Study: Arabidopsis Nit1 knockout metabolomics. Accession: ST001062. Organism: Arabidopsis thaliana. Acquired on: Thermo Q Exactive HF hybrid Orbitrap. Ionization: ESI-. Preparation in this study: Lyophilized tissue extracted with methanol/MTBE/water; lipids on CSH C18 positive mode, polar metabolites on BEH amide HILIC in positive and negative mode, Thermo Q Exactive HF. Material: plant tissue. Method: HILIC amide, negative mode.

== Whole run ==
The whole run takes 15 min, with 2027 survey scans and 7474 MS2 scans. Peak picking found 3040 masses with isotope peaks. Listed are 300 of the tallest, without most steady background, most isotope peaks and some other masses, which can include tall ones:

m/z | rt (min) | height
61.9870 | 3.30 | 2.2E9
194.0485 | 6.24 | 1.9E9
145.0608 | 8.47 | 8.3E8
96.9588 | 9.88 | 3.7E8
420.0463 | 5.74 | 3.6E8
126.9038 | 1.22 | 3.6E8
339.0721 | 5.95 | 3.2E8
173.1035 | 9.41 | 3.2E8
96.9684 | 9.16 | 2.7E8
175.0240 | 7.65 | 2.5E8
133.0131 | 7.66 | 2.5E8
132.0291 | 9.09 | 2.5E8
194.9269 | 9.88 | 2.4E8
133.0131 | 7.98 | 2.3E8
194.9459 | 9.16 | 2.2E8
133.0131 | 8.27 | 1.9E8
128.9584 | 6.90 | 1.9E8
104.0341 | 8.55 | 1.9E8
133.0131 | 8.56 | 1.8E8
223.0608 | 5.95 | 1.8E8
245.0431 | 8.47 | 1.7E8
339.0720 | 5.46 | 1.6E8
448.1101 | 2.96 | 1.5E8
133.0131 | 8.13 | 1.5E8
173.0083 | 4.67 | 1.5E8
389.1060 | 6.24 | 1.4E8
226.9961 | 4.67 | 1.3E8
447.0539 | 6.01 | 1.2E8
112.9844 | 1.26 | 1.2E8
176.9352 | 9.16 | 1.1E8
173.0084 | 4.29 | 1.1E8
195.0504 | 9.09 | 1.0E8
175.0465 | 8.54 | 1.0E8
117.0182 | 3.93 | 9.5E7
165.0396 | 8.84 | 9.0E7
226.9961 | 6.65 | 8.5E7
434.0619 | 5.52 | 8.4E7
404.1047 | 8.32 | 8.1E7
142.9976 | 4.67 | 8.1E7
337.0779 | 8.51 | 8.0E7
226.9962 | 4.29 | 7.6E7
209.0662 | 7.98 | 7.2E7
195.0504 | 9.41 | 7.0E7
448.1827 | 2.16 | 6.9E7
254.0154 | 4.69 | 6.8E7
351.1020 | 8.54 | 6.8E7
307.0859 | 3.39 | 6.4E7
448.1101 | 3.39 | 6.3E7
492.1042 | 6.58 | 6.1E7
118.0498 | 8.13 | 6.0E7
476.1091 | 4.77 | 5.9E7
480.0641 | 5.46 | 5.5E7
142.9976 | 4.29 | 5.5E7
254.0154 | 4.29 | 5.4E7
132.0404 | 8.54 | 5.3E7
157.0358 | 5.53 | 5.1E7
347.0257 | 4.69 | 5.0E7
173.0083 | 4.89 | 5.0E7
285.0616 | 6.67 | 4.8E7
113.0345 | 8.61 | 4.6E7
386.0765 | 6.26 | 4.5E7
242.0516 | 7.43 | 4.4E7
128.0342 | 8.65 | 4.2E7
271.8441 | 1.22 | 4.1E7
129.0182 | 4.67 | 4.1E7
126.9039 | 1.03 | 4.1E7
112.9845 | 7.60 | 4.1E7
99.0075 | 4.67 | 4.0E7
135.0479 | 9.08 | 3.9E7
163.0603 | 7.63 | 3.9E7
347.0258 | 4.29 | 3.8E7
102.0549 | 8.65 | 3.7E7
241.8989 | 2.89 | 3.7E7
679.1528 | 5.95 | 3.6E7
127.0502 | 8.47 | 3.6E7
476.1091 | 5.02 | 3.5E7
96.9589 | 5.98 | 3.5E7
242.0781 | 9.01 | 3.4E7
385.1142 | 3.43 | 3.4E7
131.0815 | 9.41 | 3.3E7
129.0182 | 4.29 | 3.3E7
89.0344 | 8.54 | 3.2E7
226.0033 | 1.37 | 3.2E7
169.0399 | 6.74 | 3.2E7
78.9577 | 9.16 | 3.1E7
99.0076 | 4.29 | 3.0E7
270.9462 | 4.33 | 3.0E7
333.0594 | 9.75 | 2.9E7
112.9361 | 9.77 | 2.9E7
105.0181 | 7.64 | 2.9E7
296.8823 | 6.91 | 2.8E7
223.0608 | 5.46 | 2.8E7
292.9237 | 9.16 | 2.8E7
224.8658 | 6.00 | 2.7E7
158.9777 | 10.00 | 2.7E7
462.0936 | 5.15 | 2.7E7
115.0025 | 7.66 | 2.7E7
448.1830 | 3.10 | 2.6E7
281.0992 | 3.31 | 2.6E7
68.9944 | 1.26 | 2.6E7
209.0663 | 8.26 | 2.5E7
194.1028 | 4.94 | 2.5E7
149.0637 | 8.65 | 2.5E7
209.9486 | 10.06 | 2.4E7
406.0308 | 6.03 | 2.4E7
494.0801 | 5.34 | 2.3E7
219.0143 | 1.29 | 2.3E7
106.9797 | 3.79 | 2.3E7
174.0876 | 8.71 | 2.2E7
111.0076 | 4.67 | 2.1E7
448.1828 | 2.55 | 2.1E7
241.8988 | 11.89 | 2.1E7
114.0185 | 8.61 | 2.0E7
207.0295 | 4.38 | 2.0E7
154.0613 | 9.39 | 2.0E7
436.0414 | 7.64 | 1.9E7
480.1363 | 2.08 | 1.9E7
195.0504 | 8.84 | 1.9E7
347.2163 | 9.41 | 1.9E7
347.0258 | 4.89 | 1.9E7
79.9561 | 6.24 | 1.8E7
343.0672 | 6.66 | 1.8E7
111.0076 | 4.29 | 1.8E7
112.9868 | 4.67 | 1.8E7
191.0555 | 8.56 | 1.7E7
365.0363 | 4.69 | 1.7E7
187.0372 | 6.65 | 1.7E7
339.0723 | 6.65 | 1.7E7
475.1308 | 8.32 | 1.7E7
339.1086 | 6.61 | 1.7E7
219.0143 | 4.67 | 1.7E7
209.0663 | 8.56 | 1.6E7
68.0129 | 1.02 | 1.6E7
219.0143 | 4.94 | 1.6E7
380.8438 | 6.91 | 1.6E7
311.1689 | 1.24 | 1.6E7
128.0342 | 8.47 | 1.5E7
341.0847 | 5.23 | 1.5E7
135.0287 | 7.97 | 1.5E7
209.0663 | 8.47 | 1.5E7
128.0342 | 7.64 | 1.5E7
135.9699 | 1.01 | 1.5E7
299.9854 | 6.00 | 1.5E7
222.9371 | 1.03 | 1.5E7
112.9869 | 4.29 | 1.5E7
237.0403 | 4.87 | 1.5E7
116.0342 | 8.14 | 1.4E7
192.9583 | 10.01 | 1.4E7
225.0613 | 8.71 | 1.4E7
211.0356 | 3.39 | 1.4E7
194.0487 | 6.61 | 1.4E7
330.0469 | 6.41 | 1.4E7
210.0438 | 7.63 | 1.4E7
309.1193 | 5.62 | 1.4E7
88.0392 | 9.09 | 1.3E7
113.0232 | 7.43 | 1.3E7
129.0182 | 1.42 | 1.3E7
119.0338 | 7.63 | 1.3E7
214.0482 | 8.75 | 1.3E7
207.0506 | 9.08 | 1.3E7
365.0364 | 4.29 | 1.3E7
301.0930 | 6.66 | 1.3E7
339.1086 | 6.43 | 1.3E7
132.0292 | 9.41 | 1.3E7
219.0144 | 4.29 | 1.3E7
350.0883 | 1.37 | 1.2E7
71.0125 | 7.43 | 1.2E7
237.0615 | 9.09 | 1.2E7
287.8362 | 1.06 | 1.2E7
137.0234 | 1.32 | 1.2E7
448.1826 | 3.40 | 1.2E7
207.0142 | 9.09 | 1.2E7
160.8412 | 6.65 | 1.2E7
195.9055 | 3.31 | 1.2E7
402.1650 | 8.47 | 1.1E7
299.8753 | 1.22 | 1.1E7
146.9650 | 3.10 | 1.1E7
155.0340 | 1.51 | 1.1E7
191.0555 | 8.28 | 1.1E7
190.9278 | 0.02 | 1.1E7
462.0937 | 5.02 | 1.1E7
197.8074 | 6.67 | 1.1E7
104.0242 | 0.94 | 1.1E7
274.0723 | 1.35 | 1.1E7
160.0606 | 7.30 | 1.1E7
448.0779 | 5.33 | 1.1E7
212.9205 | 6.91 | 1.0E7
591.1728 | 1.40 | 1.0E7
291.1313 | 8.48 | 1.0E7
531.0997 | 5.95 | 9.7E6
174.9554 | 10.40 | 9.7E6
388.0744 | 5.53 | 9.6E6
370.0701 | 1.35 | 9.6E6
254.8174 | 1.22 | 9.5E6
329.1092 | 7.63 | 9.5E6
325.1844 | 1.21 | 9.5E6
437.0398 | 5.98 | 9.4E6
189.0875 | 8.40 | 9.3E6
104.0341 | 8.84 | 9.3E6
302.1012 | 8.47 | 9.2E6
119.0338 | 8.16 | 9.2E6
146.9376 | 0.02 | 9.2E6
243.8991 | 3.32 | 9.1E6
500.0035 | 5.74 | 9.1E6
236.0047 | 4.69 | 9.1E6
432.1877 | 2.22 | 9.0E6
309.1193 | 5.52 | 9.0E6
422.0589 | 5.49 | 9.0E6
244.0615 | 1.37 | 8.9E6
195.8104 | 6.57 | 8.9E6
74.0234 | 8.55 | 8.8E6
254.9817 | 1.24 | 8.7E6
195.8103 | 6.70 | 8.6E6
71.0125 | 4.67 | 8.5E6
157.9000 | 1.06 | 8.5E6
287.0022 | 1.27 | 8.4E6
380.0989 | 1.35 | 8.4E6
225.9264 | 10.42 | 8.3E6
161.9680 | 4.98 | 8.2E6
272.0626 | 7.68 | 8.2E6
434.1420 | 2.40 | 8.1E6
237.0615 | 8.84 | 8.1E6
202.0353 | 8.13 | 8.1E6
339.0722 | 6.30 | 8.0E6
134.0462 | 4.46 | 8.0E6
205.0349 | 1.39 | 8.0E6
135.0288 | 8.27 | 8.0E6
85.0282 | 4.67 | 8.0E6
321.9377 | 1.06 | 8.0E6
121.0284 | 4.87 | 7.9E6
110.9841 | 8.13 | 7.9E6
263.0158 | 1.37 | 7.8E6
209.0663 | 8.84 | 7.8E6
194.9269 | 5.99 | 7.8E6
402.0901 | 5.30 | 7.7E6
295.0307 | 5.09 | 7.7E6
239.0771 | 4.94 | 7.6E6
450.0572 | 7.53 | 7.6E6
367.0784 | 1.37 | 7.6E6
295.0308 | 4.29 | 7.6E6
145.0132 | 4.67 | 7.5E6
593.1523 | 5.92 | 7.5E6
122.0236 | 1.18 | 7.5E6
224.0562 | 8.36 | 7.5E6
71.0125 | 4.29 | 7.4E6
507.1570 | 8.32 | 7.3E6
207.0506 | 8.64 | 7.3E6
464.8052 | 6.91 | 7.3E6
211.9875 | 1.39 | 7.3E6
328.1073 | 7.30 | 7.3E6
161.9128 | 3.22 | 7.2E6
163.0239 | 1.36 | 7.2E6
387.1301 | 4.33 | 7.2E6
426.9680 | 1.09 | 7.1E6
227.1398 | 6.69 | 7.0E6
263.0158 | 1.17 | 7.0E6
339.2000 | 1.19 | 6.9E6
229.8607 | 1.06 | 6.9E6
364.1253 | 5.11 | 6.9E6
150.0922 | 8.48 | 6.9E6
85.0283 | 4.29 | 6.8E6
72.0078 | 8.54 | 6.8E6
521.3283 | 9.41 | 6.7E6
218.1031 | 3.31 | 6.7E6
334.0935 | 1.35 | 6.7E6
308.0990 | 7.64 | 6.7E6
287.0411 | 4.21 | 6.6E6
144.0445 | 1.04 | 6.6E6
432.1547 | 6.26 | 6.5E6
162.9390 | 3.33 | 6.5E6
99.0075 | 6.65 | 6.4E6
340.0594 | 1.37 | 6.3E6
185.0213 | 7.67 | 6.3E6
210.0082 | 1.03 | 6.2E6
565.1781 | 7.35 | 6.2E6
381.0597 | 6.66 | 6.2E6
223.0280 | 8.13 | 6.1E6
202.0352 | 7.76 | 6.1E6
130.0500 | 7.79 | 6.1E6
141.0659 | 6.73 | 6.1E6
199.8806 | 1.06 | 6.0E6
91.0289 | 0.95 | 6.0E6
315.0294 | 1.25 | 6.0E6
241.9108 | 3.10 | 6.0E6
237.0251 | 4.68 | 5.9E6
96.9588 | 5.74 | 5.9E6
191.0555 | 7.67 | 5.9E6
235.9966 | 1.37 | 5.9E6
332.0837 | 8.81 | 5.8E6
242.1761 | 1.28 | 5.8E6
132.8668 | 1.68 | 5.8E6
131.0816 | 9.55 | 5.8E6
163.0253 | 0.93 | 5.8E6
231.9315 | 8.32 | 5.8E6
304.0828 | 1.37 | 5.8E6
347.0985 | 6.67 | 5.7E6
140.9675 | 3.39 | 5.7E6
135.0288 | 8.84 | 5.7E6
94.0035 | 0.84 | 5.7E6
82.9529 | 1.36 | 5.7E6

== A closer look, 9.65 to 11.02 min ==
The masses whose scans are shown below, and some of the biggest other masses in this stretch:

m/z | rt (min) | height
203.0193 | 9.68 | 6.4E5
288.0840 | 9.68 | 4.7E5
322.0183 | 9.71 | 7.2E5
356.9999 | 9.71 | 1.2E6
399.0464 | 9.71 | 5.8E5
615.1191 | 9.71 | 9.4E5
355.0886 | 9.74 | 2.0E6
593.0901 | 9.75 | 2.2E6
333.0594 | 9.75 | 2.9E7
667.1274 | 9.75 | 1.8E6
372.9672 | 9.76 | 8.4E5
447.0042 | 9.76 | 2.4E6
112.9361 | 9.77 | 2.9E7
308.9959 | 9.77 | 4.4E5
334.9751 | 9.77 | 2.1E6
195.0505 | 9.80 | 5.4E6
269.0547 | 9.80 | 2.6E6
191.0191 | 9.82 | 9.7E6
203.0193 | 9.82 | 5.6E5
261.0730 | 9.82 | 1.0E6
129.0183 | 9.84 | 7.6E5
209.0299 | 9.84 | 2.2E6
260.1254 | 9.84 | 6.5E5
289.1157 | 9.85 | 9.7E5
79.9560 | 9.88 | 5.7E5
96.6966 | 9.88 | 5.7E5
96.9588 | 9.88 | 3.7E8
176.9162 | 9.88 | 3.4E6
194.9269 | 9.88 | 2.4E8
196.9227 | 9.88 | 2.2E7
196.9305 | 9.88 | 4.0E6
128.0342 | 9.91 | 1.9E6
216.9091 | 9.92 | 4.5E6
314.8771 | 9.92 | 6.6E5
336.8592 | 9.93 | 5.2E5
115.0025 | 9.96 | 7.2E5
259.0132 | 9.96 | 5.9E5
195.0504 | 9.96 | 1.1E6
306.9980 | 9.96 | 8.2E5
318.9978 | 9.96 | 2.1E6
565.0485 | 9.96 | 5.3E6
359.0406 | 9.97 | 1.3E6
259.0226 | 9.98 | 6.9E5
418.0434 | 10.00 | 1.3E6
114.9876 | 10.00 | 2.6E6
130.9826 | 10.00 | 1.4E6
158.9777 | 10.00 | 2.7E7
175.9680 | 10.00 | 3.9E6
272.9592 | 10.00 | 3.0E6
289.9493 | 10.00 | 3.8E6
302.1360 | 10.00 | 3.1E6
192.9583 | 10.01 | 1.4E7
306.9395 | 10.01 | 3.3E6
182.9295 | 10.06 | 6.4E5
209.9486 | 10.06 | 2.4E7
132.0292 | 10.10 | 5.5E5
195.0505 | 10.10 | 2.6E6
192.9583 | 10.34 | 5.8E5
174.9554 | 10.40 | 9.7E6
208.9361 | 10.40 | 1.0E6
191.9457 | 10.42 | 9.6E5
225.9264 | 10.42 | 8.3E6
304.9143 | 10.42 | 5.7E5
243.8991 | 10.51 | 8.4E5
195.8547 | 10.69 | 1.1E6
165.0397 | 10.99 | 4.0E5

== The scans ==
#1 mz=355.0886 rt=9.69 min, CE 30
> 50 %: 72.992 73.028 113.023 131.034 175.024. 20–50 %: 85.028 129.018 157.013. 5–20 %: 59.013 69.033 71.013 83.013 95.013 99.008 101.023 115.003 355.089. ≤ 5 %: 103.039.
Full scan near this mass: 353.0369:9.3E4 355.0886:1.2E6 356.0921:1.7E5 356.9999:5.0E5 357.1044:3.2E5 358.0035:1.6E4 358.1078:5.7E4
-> Likely formula C12H20O12 ([M-H]-, ion C12H19O12-). Confidence 0.99.
Assigned peaks:
  355.089 = C12H19O12- precursor
  175.024 = C6H7O6- loss of C6H12O6
  157.013 = C6H5O5- loss of C6H14O7
  131.034 = C5H7O4-
  129.018 = C5H5O4-
  115.003 = C4H3O4-
  113.023 = C5H5O3-
  103.039 = C4H7O3-
  101.023 = C4H5O3-
  99.008 = C4H3O3-
  95.013 = C5H3O2-
  85.028 = C4H5O2-
  83.013 = C4H3O2-
  73.028 = C3H5O2-
  72.992 = C2HO3-
  71.013 = C3H3O2-
  69.033 = C4H5O-
  59.013 = C2H3O2-

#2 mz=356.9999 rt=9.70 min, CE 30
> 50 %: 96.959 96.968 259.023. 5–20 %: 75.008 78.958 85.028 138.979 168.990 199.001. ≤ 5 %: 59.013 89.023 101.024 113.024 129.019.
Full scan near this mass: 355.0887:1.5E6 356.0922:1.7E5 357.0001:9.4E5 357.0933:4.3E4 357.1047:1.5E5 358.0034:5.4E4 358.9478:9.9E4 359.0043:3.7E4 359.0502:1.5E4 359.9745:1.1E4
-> The ion is C6H15O13P2-. Confidence 0.99.
Assigned peaks:
  199.001 = C4H8O7P- loss of C2H7O6P
  168.990 = C3H6O6P- loss of C3H9O7P
  138.979 = C2H4O5P-
  129.019 = C5H5O4-
  101.024 = C4H5O3-
  96.968 = H2O4P-
  85.028 = C4H5O2-
  78.958 = O3P-
  75.008 = C2H3O3-
  59.013 = C2H3O2-

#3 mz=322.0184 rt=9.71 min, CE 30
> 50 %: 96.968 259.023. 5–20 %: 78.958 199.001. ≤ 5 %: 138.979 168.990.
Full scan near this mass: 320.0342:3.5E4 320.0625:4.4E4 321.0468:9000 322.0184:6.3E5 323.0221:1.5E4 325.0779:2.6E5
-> No confident match or formula.

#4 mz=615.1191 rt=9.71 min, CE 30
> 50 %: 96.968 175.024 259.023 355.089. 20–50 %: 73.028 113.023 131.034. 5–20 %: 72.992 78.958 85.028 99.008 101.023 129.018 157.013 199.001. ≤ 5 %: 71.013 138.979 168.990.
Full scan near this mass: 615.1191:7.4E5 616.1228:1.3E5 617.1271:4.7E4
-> Ranked ion formulas (unconfirmed): C18H32O21P- 0.44. By mass alone: 73.028 C3H5O2-, 72.992 C2HO3-.

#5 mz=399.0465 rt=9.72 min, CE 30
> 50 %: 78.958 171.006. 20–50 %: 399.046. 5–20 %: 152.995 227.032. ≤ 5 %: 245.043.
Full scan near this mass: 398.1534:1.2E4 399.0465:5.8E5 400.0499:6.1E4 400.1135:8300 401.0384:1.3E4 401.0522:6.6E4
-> Tentatively bis(glycerophospho)glycerol, O=P(O)(OCC(O)CO)OCC(O)COP(=O)(O)OCC(O)CO (C9H22O13P2, [M-H]-). Confidence 0.68.
Assigned peaks:
  399.046 = C9H21O13P2- precursor
  245.043 = C6H14O8P- loss of C3H7O5P
  227.032 = C6H12O7P- loss of C3H9O6P
  171.006 = C3H8O6P-
  152.995 = C3H6O5P-
  78.958 = O3P-
Possible structures for C9H22O13P2 [M-H]- (probability):
  68% bis(glycerophospho)glycerol, O=P(O)(OCC(O)CO)OCC(O)COP(=O)(O)OCC(O)CO
  6% O=P(O)(OCC(O)CO)OP(=O)(OCC(O)CO)OCC(O)CO
  26% none of these

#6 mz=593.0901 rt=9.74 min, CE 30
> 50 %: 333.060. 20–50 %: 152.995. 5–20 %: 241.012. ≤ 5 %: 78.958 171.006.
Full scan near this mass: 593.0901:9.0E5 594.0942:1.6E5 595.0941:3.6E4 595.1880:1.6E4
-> Ranked ion formulas (unconfirmed): C22H26O17P- 0.61. The first would be C22H27O17P as [M-H]-.

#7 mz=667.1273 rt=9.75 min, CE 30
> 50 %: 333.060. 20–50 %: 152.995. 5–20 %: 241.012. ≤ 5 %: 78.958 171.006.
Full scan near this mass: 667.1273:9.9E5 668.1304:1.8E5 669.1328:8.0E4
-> Best ion formula, uncertain: C18H37O22P2-. Confidence 0.52.
Assigned peaks:
  152.995 = C3H6O5P-

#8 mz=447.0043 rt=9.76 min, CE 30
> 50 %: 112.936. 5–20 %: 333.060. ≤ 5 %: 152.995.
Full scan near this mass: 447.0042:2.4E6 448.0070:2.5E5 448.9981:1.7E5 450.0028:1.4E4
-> Reads as inorganic or metal-containing ion. Confidence 0.80.

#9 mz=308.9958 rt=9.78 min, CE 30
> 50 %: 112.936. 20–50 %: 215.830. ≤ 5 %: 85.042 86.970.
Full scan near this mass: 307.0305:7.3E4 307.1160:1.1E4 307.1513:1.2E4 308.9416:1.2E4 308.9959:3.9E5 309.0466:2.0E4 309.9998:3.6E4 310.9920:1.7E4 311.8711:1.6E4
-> Reads as inorganic or metal-containing ion. Confidence 0.65.

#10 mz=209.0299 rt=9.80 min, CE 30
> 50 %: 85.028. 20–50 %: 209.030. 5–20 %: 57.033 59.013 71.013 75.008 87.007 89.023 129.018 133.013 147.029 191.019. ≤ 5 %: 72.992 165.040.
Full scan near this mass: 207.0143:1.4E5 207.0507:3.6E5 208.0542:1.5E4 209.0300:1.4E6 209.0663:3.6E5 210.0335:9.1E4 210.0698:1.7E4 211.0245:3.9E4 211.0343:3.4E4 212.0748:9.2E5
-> C6H10O8, seen as [M-H]-. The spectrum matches Mucic acid, O=C(O)C(O)C(O)C(O)C(O)C(=O)O (MSI level 2).
Assigned peaks:
  209.030 = C6H9O8- precursor
  191.019 = C6H7O7- loss of H2O
  147.029 = C5H7O5- loss of CH2O3
  133.013 = C4H5O5- loss of C2H4O3
  129.018 = C5H5O4- loss of CH4O4
  89.023 = C3H5O3- loss of C3H4O5
  87.007 = C3H3O3- loss of C3H6O5
  85.028 = C4H5O2- loss of C2H4O6
  75.008 = C2H3O3- loss of C4H6O5
  72.992 = C2HO3- loss of C4H8O5
  71.013 = C3H3O2- loss of C3H6O6
  59.013 = C2H3O2- acetate or sugar cross-ring ion
  57.033 = C3H5O- loss of C3H4O7

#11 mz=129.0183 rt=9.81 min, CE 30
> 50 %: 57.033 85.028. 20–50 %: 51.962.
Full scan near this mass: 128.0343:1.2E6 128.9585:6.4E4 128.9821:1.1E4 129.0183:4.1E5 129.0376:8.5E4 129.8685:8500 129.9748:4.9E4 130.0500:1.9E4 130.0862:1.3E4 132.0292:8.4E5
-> Best ion formula, uncertain: C5H5O4-. Confidence 0.52.
Assigned peaks:
  85.028 = C4H5O2- loss of CO2
  57.033 = C3H5O- loss of C2O3

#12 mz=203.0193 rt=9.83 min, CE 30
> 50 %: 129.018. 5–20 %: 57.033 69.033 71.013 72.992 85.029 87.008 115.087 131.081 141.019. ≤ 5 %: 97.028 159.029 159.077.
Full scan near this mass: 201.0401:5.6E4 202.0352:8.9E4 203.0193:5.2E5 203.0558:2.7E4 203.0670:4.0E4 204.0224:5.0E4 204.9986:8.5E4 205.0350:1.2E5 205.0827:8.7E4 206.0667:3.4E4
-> Likely formula C7H8O7 ([M-H]-, ion C7H7O7-). Confidence 0.89.
Assigned peaks:
  141.019 = C6H5O4- loss of CH2O3
  129.018 = C5H5O4- loss of C2H2O3
  87.008 = C3H3O3- loss of C4H4O4
  85.029 = C4H5O2- loss of C3H2O5
  72.992 = C2HO3- loss of C5H6O4
  71.013 = C3H3O2- loss of C4H4O5
  69.033 = C4H5O- loss of C3H2O6
  57.033 = C3H5O- loss of C4H2O6
Possible structures for C7H8O7 [M-H]- (probability):
  6% O=C(O)CCC(=O)C(=O)C(O)C(=O)O (in silico)
  5% 2-[4-(carboxymethyl)-5-oxo-1,3-dioxolan-4-yl]acetic acid, O=C(O)CC1(CC(=O)O)OCOC1=O
  5% O=C(CC(=O)C(=O)O)CC(O)C(=O)O (in silico)
  84% none of these

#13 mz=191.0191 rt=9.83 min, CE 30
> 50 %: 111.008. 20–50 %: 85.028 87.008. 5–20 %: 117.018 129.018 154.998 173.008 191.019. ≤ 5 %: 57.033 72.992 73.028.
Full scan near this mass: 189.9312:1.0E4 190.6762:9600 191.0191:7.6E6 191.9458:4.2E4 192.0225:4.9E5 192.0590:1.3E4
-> Level 2: Citric acid | C6H8O7 | [M-H]- | O=C(O)CC(O)(CC(=O)O)C(=O)O The isomer Isocitric acid (O=C(O)CC(C(=O)O)C(O)C(=O)O) fits about as well. Class: Carboxylic acids and derivatives.
Assigned peaks:
  191.019 = C6H7O7- precursor
  173.008 = C6H5O6- loss of H2O
  129.018 = C5H5O4- loss of CH2O3
  111.008 = C5H3O3- loss of CH4O4
  87.008 = C3H3O3- loss of C3H4O4
  85.028 = C4H5O2- loss of C2H2O5
  57.033 = C3H5O- loss of C3H2O6

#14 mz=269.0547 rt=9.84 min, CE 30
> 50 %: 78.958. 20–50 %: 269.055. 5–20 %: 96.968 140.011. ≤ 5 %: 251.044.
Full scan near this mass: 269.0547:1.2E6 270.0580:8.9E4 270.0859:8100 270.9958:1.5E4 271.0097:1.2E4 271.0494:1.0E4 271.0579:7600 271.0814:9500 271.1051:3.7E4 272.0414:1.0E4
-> Likely formula C7H15N2O7P ([M-H]-, ion C7H14N2O7P-). Confidence 0.99. Class: Carboxylic acids and derivatives.
Assigned peaks:
  269.055 = C7H14N2O7P- precursor
  140.011 = C2H7NO4P- loss of C5H7NO3
  96.968 = H2O4P- loss of C7H12N2O3
  78.958 = O3P- loss of C7H14N2O4
Possible structures for C7H15N2O7P [M-H]- (probability):
  18% NC(CCC(=O)NCCOP(=O)(O)O)C(=O)O (in silico)
  82% none of these

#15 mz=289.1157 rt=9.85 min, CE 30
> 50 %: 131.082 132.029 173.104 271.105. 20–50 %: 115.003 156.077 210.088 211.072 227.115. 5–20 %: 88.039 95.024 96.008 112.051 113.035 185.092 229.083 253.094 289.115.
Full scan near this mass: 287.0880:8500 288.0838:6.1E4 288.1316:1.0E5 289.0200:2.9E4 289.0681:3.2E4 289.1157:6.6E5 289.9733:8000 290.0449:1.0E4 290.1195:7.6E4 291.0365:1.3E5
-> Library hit: Argininosuccinic acid; C10H18N4O6; [M-H]-; N=C(NCCCC(N)C(=O)O)NC(CC(=O)O)C(=O)O. (Carboxylic acids and derivatives).
Assigned peaks:
  289.115 = C10H17N4O6- precursor
  271.105 = C10H15N4O5- loss of H2O
  229.083 = C9H13N2O5- loss of CH4N2O
  227.115 = C9H15N4O3- loss of CH2O3
  211.072 = C9H11N2O4- loss of CH6N2O2
  210.088 = C9H12N3O3- loss of CH5NO3
  185.092 = C8H13N2O3- loss of C2H4N2O3
  173.104 = C6H13N4O2- loss of C4H4O4
  156.077 = C6H10N3O2- loss of C4H7NO4
  132.029 = C4H6NO4- loss of C6H11N3O2
  131.082 = C5H11N2O2- loss of C5H6N2O4
  115.003 = C4H3O4- loss of C6H14N4O2
  88.039 = C3H6NO2-

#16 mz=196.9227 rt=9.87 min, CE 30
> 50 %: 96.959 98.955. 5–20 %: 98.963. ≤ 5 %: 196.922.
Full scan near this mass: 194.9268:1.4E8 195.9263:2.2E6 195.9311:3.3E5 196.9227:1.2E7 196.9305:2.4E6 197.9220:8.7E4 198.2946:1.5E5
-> Reads as inorganic or metal-containing ion. Confidence 0.80.

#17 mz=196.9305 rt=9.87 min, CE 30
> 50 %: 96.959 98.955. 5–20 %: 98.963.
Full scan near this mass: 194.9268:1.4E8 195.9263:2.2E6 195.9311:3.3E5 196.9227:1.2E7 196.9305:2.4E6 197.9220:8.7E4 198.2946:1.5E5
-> Reads as inorganic or metal-containing ion. Confidence 0.80. The spectrum may be mixed.

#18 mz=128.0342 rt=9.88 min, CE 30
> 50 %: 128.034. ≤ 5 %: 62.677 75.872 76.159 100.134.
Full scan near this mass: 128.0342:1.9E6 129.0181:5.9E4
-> The ion is C5H6NO3-. A better scan would help confirm this.

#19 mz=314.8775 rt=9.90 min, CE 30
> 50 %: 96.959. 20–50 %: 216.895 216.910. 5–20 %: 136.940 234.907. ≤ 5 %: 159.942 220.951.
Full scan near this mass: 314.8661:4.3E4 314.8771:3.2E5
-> Reads as inorganic or metal-containing ion. Confidence 0.80.

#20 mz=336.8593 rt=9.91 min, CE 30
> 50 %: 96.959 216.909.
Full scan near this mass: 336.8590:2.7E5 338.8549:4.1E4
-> Reads as inorganic or metal-containing ion. Confidence 0.65.

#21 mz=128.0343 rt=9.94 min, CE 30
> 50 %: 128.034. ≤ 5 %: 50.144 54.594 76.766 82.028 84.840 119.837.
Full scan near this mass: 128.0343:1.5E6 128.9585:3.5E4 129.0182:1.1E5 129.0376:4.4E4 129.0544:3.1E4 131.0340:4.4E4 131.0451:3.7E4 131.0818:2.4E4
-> The ion is C5H6NO3-. A better scan would help confirm this.

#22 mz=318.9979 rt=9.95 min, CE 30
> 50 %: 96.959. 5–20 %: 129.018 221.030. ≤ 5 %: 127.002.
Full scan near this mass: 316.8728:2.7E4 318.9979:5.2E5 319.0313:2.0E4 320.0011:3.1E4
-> Likely formula C7H12O12S ([M-H]-, ion C7H11O12S-). Confidence 0.81.
Assigned peaks:
  221.030 = C7H9O8- loss of H2O4S
  129.018 = C5H5O4- loss of C2H6O8S
  96.959 = HO4S-
Possible structures for C7H12O12S [M-H]- (probability):
  9% O=C(O)C(O)C(O)C(O)C(OS(=O)(=O)O)C(O)C(=O)O (in silico)
  6% O=C(O)C(O)C(O)C(OS(=O)(=O)O)C(O)C(O)C(=O)O (in silico)
  85% none of these

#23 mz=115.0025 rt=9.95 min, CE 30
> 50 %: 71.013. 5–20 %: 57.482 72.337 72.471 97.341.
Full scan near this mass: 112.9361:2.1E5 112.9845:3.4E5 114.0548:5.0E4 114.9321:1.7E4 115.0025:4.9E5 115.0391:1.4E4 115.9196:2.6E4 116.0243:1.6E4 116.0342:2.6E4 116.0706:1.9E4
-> Likely formula C4H4O4 ([M-H]-, ion C4H3O4-). A better scan would help confirm this. Confidence 0.82.
Assigned peaks:
  71.013 = C3H3O2- loss of CO2
Possible structures for C4H4O4 [M-H]- (probability):
  30% Fumaric acid, O=C(O)C=CC(=O)O
  70% none of these

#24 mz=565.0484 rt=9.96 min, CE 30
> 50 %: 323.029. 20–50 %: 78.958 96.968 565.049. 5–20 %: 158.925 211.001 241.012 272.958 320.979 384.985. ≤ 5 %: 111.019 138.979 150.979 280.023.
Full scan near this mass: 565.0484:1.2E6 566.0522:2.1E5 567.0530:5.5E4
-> Putatively Uridine diphosphate glucose (C15H24N2O17P2, [M-H]-): O=c1nc(O)ccn1C1OC(COP(=O)(O)OP(=O)(O)OC2OC(CO)C(O)C(O)C2O)C(O)C1O Regioisomers cannot be ruled out by MS2.
Assigned peaks:
  565.049 = C15H23N2O17P2- precursor
  150.979 = C3H4O5P-
  138.979 = C2H4O5P-
  111.019 = C4H3N2O2-
  96.968 = H2O4P-
  78.958 = O3P-

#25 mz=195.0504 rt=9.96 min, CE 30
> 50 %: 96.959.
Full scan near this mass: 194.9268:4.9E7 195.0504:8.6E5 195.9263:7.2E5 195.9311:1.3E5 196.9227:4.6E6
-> The ion is C6H11O7-. A better scan would help confirm this. Some main peaks are unassigned, so the spectrum may be mixed. The spectrum may be mixed.

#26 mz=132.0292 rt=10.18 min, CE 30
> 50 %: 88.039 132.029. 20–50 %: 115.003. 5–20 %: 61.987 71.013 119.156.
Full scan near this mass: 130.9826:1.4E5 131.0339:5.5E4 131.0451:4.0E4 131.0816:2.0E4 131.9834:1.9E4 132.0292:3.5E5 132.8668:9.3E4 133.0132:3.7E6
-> The ion is C4H6NO4-. Confidence 0.92. Class: Carboxylic acids and derivatives.
Assigned peaks:
  132.029 = C4H6NO4- precursor
  115.003 = C4H3O4- loss of NH3
  88.039 = C3H6NO2- loss of CO2
  71.013 = C3H3O2- loss of CH3NO2

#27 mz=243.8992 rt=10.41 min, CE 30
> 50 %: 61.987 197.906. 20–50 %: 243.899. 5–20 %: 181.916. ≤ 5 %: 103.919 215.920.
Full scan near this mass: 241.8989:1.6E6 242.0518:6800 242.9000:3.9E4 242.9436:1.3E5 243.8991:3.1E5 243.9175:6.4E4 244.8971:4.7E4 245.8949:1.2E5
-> Reads as inorganic or metal-containing ion. Confidence 0.80.

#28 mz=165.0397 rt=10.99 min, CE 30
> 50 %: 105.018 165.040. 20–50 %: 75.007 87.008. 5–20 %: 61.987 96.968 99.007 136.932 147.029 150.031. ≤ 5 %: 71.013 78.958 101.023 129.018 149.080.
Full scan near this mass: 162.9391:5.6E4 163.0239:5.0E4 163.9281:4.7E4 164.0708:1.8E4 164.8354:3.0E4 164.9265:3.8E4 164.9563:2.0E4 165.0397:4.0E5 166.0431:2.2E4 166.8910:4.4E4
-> Level 4: C5H9O6-.
Assigned peaks:
  165.040 = C5H9O6- precursor
  147.029 = C5H7O5- loss of H2O
  129.018 = C5H5O4- loss of 2 H2O
  105.018 = C3H5O4- loss of C2H4O2
  101.023 = C4H5O3- loss of CH2O2 + H2O
  99.007 = C4H3O3-
  87.008 = C3H3O3- loss of C2H6O3
  75.007 = C2H3O3- loss of C3H6O3
  71.013 = C3H3O2- loss of C2H6O4

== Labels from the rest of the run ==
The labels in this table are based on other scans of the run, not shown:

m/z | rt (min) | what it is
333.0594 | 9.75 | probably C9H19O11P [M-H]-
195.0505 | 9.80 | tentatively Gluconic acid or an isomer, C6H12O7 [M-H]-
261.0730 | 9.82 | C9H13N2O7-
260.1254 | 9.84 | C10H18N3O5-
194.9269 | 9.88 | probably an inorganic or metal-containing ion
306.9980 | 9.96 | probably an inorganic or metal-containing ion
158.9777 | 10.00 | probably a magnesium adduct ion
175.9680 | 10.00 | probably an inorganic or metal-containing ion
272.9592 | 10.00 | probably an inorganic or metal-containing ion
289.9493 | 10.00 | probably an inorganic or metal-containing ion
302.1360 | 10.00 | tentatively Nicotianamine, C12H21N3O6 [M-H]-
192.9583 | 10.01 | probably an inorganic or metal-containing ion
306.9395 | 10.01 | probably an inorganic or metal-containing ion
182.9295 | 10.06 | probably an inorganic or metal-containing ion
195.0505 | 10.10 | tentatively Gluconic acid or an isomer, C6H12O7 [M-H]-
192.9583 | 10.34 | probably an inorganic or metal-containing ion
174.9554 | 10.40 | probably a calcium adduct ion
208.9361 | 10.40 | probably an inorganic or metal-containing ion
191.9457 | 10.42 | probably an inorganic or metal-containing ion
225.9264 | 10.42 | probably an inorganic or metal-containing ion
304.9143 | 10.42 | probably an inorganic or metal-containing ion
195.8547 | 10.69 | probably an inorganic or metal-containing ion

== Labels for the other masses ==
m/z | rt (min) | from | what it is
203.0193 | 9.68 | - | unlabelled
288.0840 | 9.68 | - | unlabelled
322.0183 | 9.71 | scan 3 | unlabelled
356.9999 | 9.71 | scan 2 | C6H15O13P2-
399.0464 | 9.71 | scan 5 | tentatively bis(glycerophospho)glycerol, C9H22O13P2 [M-H]-
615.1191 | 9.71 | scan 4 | unlabelled
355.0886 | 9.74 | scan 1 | probably C12H20O12 [M-H]-
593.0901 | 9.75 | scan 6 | unlabelled
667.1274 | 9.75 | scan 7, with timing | probably [2M-H]- of the molecule that gives 333.0594 (C9H19O11P)
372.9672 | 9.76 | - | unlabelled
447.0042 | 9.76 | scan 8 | probably an inorganic or metal-containing ion
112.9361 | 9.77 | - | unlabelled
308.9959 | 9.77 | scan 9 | probably an inorganic or metal-containing ion
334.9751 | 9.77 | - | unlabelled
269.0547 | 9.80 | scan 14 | probably C7H15N2O7P [M-H]-
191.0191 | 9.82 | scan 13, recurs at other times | putatively Citric acid or an isomer, C6H8O7 [M-H]- (perhaps background, or a peak's tail)
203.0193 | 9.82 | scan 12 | probably C7H8O7 [M-H]-
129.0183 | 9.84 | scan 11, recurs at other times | tentatively C5H5O4- (perhaps background, or a peak's tail)
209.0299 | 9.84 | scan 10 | putatively Mucic acid, C6H10O8 [M-H]-
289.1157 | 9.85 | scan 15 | putatively Argininosuccinic acid, C10H18N4O6 [M-H]-
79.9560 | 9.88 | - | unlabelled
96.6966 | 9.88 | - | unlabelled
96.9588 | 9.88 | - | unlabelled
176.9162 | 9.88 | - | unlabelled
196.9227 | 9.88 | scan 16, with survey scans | probably an isotope peak of 194.9269
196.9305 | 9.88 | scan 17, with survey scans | probably an isotope peak of 194.9269
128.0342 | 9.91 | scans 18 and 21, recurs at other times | probably C5H6NO3- (perhaps background, or a peak's tail)
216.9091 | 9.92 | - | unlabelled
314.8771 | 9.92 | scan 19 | probably an inorganic or metal-containing ion
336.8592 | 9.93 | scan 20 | probably an inorganic or metal-containing ion
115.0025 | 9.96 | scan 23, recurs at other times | probably C4H4O4 [M-H]- (perhaps background, or a peak's tail)
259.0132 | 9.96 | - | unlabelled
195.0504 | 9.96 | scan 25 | probably C6H11O7- (the spectrum may be mixed)
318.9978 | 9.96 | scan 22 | probably C7H12O12S [M-H]-
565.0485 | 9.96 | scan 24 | putatively Uridine diphosphate glucose or an isomer, C15H24N2O17P2 [M-H]-
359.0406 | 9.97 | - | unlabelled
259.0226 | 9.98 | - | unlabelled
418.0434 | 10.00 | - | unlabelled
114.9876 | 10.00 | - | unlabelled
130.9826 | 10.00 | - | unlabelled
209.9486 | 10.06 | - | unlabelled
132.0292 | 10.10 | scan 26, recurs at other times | C4H6NO4- (perhaps background, or a peak's tail)
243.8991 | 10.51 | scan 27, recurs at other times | probably an inorganic or metal-containing ion (perhaps background, or a peak's tail)
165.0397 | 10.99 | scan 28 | C5H9O6-

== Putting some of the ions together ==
- At 9.75 min, 2 masses probably come from one molecule, C9H19O11P: 333.0594 [M-H]- and 667.1274 [2M-H]-.